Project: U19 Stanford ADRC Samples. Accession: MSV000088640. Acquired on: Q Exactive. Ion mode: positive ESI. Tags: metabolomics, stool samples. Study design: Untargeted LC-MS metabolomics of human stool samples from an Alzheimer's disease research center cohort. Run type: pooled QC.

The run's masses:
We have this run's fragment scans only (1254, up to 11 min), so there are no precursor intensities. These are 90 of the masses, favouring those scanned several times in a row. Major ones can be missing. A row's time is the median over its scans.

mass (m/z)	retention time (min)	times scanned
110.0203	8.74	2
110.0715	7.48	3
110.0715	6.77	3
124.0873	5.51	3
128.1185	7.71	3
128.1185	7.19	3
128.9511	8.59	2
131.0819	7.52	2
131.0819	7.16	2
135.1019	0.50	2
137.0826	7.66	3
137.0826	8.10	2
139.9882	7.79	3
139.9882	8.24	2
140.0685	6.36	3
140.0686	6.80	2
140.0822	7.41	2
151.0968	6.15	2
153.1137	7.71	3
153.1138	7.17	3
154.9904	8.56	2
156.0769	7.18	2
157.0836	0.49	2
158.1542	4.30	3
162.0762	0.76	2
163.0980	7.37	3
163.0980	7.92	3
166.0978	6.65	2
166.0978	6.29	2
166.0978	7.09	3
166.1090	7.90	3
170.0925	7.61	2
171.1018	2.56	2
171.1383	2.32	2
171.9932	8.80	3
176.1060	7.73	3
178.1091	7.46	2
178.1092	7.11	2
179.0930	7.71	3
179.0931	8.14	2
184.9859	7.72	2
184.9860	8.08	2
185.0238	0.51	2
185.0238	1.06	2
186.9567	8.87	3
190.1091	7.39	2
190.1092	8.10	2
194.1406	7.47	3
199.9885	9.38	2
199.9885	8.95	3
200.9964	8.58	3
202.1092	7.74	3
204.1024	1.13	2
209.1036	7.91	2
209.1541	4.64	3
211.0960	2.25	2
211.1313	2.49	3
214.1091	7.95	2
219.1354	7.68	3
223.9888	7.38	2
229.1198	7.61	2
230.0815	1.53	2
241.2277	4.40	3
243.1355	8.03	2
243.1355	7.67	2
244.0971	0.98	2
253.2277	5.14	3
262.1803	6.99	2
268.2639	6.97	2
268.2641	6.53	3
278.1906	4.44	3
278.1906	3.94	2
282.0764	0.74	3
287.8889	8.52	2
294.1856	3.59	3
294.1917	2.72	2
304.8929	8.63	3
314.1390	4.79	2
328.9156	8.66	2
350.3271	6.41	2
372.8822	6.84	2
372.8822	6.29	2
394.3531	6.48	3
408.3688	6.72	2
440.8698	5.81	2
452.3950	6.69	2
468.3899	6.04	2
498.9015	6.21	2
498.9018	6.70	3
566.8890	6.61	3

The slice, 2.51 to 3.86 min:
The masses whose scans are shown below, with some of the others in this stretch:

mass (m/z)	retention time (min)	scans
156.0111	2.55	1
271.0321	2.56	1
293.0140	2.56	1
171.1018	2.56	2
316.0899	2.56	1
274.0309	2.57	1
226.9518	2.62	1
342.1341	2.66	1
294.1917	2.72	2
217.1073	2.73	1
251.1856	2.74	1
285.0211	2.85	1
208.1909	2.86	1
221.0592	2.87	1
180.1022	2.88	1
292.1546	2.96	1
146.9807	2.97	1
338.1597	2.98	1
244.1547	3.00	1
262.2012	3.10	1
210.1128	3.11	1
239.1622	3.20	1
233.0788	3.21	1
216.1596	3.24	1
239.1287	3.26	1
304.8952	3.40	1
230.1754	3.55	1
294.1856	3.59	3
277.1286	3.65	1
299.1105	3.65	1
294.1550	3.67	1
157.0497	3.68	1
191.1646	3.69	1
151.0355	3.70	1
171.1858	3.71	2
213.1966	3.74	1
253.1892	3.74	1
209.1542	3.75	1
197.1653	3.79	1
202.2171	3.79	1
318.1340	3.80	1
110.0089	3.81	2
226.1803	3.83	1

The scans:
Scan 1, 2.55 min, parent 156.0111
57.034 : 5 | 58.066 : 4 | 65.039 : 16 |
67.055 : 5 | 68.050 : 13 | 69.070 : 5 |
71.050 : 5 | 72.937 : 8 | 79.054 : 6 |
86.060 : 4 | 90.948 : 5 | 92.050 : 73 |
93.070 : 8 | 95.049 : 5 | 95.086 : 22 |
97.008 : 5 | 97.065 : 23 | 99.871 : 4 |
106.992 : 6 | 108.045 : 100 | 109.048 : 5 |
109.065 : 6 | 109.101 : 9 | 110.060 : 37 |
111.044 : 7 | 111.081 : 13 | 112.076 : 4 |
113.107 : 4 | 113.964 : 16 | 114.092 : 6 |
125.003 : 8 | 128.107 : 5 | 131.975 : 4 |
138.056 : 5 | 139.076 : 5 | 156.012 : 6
C6H6NO2S+; most likely C6H5NO2S as [M+H]+. No structure assigned. Confidence 0.84.
Annotated peaks: m/z 57.034 C3H5O+ (C3HNOS lost) | m/z 65.039 C5H5+ (CHNO2S lost) | m/z 68.050 C4H6N+ (C2O2S lost) | m/z 92.050 C6H6N+ (O2S lost) | m/z 108.045 C6H6NO+ (OS lost) | m/z 113.964 C3NO2S+ (C3H6 lost) | m/z 156.012 precursor

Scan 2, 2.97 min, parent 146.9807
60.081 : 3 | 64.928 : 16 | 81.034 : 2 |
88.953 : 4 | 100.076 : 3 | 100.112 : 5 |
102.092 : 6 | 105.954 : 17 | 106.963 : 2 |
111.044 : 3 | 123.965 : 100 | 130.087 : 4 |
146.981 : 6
Reads as inorganic or metal-containing ion. Confidence 0.80.

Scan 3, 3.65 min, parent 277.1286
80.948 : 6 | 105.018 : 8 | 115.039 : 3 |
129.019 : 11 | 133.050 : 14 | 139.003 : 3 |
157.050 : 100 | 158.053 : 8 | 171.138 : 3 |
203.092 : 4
[M+H]+, C12H20O7, CCOC(=O)CC(O)(CC(=O)OCC)C(=O)OCC, Triethyl citrate [level 2]. Belongs to Carboxylic acids and derivatives.
Annotated peaks: m/z 105.018 C3H5O4+ | m/z 115.039 C5H7O3+ | m/z 129.019 C5H5O4+ | m/z 133.050 C5H9O4+ | m/z 157.050 C7H9O4+ | m/z 203.092 C9H15O5+ (C3H6O2 lost)

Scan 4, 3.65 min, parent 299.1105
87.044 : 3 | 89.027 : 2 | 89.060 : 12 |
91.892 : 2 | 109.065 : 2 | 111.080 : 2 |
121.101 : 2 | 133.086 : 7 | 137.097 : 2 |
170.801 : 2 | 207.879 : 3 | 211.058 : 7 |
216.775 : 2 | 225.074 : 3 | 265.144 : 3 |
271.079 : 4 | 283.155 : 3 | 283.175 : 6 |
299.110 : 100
Appears at about the same time as scan 3, and the two masses fit one molecule, C12H20O7, as [M+H]+ there and [M+Na]+ here. That would make the ion C12H20NaO7+.
Chance of each structure for C12H20O7 [M+Na]+: Triethyl citrate, CCOC(=O)CC(O)(CC(=O)OCC)C(=O)OCC 0.30 | not listed 0.70
Annotated peaks: m/z 87.044 C4H7O2+ | m/z 89.060 C4H9O2+ | m/z 109.065 C7H9O+ | m/z 111.080 C7H11O+ | m/z 121.101 C9H13+ | m/z 133.086 C6H13O3+ | m/z 137.097 C9H13O+ | m/z 211.058 C8H12NaO5+ (C4H8O2 lost) | m/z 225.074 C9H14NaO5+ (C3H6O2 lost) | m/z 271.079 C10H16NaO7+ (C2H4 lost) | m/z 299.110 precursor

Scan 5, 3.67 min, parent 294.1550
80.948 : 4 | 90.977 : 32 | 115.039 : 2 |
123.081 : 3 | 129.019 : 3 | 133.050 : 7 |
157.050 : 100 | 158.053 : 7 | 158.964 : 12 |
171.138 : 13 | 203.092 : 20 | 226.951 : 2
Appears at about the same time as scan 3, and together they fit one molecule, C12H20O7, as [M+H]+ there and [M+NH4]+ here. [M+NH4]+ of C12H20O7, probably Triethyl citrate, CCOC(=O)CC(O)(CC(=O)OCC)C(=O)OCC. Confidence 0.88.
Chance of each structure for C12H20O7 [M+NH4]+: Triethyl citrate, CCOC(=O)CC(O)(CC(=O)OCC)C(=O)OCC 0.88 | not listed 0.12
Annotated peaks: m/z 133.050 C5H9O4+ | m/z 157.050 C7H9O4+ | m/z 171.138 C10H19O2+ | m/z 203.092 C9H15O5+ (C3H9NO2 lost)

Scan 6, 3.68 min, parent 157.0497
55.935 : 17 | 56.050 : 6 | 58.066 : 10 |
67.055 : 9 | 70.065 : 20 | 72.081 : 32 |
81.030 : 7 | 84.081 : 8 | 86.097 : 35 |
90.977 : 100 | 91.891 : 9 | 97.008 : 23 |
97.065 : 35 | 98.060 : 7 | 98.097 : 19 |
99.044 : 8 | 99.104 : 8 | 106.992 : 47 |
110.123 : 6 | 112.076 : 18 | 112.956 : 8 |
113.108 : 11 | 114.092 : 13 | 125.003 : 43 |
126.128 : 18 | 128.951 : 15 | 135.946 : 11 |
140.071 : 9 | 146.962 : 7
Small ions: 99.044 C5H7O2+, 97.065 C6H9O+, 67.055 C5H7+.

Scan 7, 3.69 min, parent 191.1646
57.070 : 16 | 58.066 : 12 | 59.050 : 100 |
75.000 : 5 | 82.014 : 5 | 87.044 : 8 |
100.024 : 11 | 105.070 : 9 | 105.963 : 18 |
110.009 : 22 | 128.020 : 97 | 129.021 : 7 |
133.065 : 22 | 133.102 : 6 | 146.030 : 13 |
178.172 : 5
C10H23O3+; most likely C10H22O3 as [M+H]+. No structure assigned. Much of the strong signal is not assigned to this ion.

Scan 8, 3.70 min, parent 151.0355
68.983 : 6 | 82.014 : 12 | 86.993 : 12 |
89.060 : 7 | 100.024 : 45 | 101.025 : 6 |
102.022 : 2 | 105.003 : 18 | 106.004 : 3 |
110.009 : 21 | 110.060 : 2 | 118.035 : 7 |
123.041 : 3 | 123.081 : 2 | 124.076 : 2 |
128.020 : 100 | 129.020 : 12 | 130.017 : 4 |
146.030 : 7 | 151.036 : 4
Probably not a sample metabolite as such: magnesium adduct ion, MgC5H7N2O2+. Confidence 0.79.

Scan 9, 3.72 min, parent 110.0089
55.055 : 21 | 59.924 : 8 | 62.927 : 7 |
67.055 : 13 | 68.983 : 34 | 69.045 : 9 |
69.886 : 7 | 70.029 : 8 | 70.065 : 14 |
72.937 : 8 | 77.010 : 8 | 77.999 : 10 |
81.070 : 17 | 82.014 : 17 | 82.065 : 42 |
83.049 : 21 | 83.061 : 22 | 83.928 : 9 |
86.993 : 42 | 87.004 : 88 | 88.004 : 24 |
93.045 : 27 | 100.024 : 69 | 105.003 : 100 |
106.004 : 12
Probably not a sample metabolite as such: magnesium adduct ion, MgC3H4NO2+. Confidence 0.96.

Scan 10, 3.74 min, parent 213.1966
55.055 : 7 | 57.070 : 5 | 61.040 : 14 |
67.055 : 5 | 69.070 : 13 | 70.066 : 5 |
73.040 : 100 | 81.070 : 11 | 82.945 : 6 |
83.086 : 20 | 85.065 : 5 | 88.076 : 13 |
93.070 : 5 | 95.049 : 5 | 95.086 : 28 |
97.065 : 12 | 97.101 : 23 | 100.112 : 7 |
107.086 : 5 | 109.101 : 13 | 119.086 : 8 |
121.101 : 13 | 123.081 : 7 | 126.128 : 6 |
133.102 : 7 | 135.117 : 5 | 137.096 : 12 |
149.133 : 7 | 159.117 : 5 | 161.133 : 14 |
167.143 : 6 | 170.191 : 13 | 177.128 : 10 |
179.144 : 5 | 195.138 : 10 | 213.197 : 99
C12H25N2O+; most likely C12H24N2O as [M+H]+. No structure assigned. Confidence 0.83.
Annotated peaks: m/z 55.055 C4H7+ | m/z 57.070 C4H9+ | m/z 67.055 C5H7+ | m/z 69.070 C5H9+ | m/z 70.066 C4H8N+ | m/z 73.040 C2H5N2O+ | m/z 81.070 C6H9+ | m/z 83.086 C6H11+ | m/z 85.065 C5H9O+ | m/z 88.076 C4H10NO+ | m/z 93.070 C7H9+ | m/z 95.049 C6H7O+ | m/z 95.086 C7H11+ | m/z 97.065 C6H9O+ | m/z 97.101 C7H13+ | m/z 100.112 C6H14N+ | m/z 107.086 C8H11+ | m/z 109.101 C8H13+ | m/z 121.101 C9H13+ | m/z 126.128 C8H16N+ (C4H9NO lost) | m/z 135.117 C10H15+ | m/z 149.133 C11H17+ | m/z 167.143 C11H19O+ (CH6N2 lost) | m/z 170.191 C11H24N+ (HNCO lost) | m/z 213.197 precursor

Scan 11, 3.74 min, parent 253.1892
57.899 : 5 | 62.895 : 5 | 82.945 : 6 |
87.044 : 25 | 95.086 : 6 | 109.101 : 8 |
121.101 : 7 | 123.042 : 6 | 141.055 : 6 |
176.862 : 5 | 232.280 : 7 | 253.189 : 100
Small ions: 95.086 C7H11+, 87.044 C4H7O2+.

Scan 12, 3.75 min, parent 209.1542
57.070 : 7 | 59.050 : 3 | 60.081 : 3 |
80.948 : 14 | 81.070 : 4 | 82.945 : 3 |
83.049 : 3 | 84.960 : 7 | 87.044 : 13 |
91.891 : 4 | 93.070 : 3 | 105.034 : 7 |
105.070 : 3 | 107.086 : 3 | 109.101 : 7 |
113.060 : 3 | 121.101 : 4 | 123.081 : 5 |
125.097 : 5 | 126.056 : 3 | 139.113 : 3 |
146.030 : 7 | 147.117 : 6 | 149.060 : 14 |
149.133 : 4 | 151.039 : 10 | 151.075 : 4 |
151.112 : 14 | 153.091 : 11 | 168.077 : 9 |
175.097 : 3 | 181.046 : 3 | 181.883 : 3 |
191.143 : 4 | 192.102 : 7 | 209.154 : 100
Best ion formula, uncertain: C13H21O2+. Confidence 0.77.
Chance of each structure for C13H20O2 [M+H]+: CC(=O)C=CC12OC1(C)CCCC2(C)C 0.10 | not listed 0.90
Annotated peaks: m/z 57.070 C4H9+ | m/z 59.050 C3H7O+ | m/z 81.070 C6H9+ | m/z 83.049 C5H7O+ | m/z 87.044 C4H7O2+ | m/z 93.070 C7H9+ | m/z 105.034 C7H5O+ | m/z 105.070 C8H9+ | m/z 107.086 C8H11+ | m/z 109.101 C8H13+ | m/z 113.060 C6H9O2+ (C7H12 lost) | m/z 121.101 C9H13+ (C4H8O2 lost) | m/z 123.081 C8H11O+ (C5H10O lost) | m/z 125.097 C8H13O+ (C5H8O lost) | m/z 139.113 C9H15O+ (C4H6O lost) | m/z 147.117 C11H15+ (C2H6O2 lost) | m/z 149.133 C11H17+ (C2H4O2 lost) | m/z 151.075 C9H11O2+ (C4H10 lost) | m/z 151.112 C10H15O+ (C3H6O lost) | m/z 153.091 C9H13O2+ (C4H8 lost) | m/z 191.143 C13H19O+ (H2O lost) | m/z 209.154 precursor

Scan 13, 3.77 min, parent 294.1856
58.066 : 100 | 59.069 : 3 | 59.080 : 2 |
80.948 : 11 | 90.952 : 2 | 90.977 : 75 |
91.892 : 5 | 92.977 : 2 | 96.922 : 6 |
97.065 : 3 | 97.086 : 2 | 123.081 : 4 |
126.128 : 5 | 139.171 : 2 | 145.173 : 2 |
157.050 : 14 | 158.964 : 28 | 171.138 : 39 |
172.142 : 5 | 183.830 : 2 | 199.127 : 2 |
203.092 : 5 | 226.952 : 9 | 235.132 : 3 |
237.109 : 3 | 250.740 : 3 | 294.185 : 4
Ion formula C20H24NO+; adduct and structure open. This scan alone may not settle the call. Much of the strong signal is not assigned to this ion.

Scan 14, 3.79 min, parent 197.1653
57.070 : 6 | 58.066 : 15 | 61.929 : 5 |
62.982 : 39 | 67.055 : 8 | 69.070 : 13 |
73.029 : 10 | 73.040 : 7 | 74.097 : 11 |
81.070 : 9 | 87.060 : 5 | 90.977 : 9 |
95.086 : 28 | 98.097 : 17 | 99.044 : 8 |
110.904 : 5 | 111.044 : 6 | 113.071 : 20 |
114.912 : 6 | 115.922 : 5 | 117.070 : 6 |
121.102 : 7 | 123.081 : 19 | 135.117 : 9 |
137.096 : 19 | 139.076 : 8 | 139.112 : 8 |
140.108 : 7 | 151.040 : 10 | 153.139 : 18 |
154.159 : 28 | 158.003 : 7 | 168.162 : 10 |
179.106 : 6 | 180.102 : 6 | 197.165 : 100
Neutral losses: HNCO to 154.159. Small ions: 154.159 C10H20N+, 153.139 C9H17N2+, 140.108 C8H14NO+, 139.112 C9H15O+, 137.096 C9H13O+, 135.117 C10H15+, 123.081 C8H11O+, 121.102 C9H13+, 113.071 C5H9N2O+, 98.097 C6H12N+, 95.086 C7H11+, 81.070 C6H9+, 74.097 C4H12N+, 73.040 C2H5N2O+, 69.070 C5H9+, 67.055 C5H7+, 58.066 C3H8N+, 57.070 C4H9+.

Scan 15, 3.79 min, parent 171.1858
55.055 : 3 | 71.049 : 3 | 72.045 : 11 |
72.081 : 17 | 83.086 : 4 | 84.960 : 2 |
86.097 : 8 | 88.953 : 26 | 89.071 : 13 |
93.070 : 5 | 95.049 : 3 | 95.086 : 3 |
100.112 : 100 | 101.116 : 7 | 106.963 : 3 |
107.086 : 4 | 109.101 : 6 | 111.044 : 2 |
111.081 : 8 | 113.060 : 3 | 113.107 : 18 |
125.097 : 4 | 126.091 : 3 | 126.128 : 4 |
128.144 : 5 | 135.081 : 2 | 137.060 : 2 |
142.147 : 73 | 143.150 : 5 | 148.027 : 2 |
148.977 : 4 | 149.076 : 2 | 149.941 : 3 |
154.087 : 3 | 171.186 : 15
C10H23N2+; most likely C10H22N2 as [M+H]+. No structure assigned. Confidence 0.87.
Chance of each structure for C10H22N2 [M+H]+: N,N,N',N'-tetraethylethene-1,2-diamine, CCN(C=CN(CC)CC)CC 0.17 | not listed 0.83
Annotated peaks: m/z 72.081 C4H10N+ (C6H13N lost) | m/z 83.086 C6H11+ (C4H12N2 lost) | m/z 86.097 C5H12N+ (C5H11N lost) | m/z 93.070 C7H9+ | m/z 100.112 C6H14N+ (C4H9N lost) | m/z 113.107 C6H13N2+ (C4H10 lost) | m/z 128.144 C8H18N+ (C2H5N lost) | m/z 171.186 precursor

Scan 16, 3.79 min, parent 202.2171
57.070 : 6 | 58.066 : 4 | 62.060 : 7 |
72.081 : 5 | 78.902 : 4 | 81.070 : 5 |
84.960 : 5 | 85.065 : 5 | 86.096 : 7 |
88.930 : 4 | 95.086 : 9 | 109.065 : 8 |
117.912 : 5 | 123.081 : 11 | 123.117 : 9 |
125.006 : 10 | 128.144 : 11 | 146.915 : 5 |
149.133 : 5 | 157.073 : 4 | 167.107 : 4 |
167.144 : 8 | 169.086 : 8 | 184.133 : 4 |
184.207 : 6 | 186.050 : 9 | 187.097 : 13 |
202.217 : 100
Best ion formula, uncertain: C12H28NO+.

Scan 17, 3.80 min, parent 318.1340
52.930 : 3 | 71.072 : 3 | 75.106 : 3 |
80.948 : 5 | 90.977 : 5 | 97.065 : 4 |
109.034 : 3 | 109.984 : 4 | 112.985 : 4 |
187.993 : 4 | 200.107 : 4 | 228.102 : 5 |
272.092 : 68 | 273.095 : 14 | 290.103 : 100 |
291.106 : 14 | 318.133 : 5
Best ion formula, uncertain: C17H20NO5+. This ion alone may not settle the call. Confidence 0.66.
Annotated peaks: m/z 228.102 C14H14NO2+ (C3H6O3 lost) | m/z 272.092 C15H14NO4+ (C2H6O lost) | m/z 290.103 C15H16NO5+ (C2H4 lost) | m/z 318.133 precursor

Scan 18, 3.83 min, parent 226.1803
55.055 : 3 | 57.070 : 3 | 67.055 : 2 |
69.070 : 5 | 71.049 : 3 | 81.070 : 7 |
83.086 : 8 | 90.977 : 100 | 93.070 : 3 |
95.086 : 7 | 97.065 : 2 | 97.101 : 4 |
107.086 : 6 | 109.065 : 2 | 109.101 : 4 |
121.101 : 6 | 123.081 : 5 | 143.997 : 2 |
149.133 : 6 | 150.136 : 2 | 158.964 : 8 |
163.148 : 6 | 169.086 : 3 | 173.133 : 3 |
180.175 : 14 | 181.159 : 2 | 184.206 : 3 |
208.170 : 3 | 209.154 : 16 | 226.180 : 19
Best ion formula, uncertain: C13H24NO2+. Much of the strong signal is not assigned to this ion.

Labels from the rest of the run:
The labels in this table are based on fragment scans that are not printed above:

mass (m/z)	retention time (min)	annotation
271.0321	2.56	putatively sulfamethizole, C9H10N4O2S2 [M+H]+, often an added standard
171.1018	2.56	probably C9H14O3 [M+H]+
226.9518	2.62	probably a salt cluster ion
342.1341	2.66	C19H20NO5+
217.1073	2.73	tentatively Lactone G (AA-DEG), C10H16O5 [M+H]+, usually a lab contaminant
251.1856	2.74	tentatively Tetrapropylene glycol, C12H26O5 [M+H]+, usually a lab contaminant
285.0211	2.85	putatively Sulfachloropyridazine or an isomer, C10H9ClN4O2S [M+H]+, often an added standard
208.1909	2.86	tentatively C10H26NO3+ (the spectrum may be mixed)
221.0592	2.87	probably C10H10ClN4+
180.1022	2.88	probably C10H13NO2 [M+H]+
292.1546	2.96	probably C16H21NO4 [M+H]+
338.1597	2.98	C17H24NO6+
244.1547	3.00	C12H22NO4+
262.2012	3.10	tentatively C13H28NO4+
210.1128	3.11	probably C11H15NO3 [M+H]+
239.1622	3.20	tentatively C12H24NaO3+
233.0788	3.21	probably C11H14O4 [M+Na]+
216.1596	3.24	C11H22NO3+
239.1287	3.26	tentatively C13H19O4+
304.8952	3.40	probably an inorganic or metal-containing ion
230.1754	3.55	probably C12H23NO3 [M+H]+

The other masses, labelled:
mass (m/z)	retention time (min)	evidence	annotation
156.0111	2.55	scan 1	probably C6H5NO2S [M+H]+
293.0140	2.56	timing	probably [M+Na]+ of the molecule that gives 271.0321 (putatively sulfamethizole), often an added standard
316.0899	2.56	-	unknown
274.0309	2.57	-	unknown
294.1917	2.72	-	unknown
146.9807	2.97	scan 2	probably an inorganic or metal-containing ion
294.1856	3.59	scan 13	probably C20H24NO+ (the spectrum may be mixed)
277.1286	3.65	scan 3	putatively Triethyl citrate, C12H20O7 [M+H]+, usually a lab contaminant
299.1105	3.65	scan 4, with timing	probably [M+Na]+ of the molecule that gives 277.1286 (putatively Triethyl citrate), usually a lab contaminant
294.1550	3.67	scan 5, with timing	probably [M+NH4]+ of the molecule that gives 277.1286 (putatively Triethyl citrate), usually a lab contaminant
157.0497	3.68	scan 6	unknown
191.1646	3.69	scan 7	probably C10H22O3 [M+H]+ (the spectrum may be mixed)
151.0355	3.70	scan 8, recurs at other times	probably a magnesium adduct ion (perhaps background, or a peak's tail)
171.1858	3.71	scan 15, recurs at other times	probably C10H22N2 [M+H]+ (perhaps background, or a peak's tail)
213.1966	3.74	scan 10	probably C12H24N2O [M+H]+
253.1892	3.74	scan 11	unknown
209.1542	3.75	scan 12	tentatively C13H21O2+
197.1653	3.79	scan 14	unknown
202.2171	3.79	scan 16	tentatively C12H28NO+
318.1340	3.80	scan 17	tentatively C17H20NO5+
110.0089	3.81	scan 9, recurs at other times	probably a magnesium adduct ion (perhaps background, or a peak's tail)
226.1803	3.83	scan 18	tentatively C13H24NO2+ (the spectrum may be mixed)

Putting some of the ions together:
- At 2.56 min, 2 masses probably come from one molecule, putatively sulfamethizole (C9H10N4O2S2), often an added standard: 271.0321 [M+H]+ and 293.0140 [M+Na]+.
- At 3.65 min, 3 masses probably come from one molecule, putatively Triethyl citrate (C12H20O7), usually a lab contaminant: 277.1286 [M+H]+, 299.1105 [M+Na]+ and 294.1550 [M+NH4]+.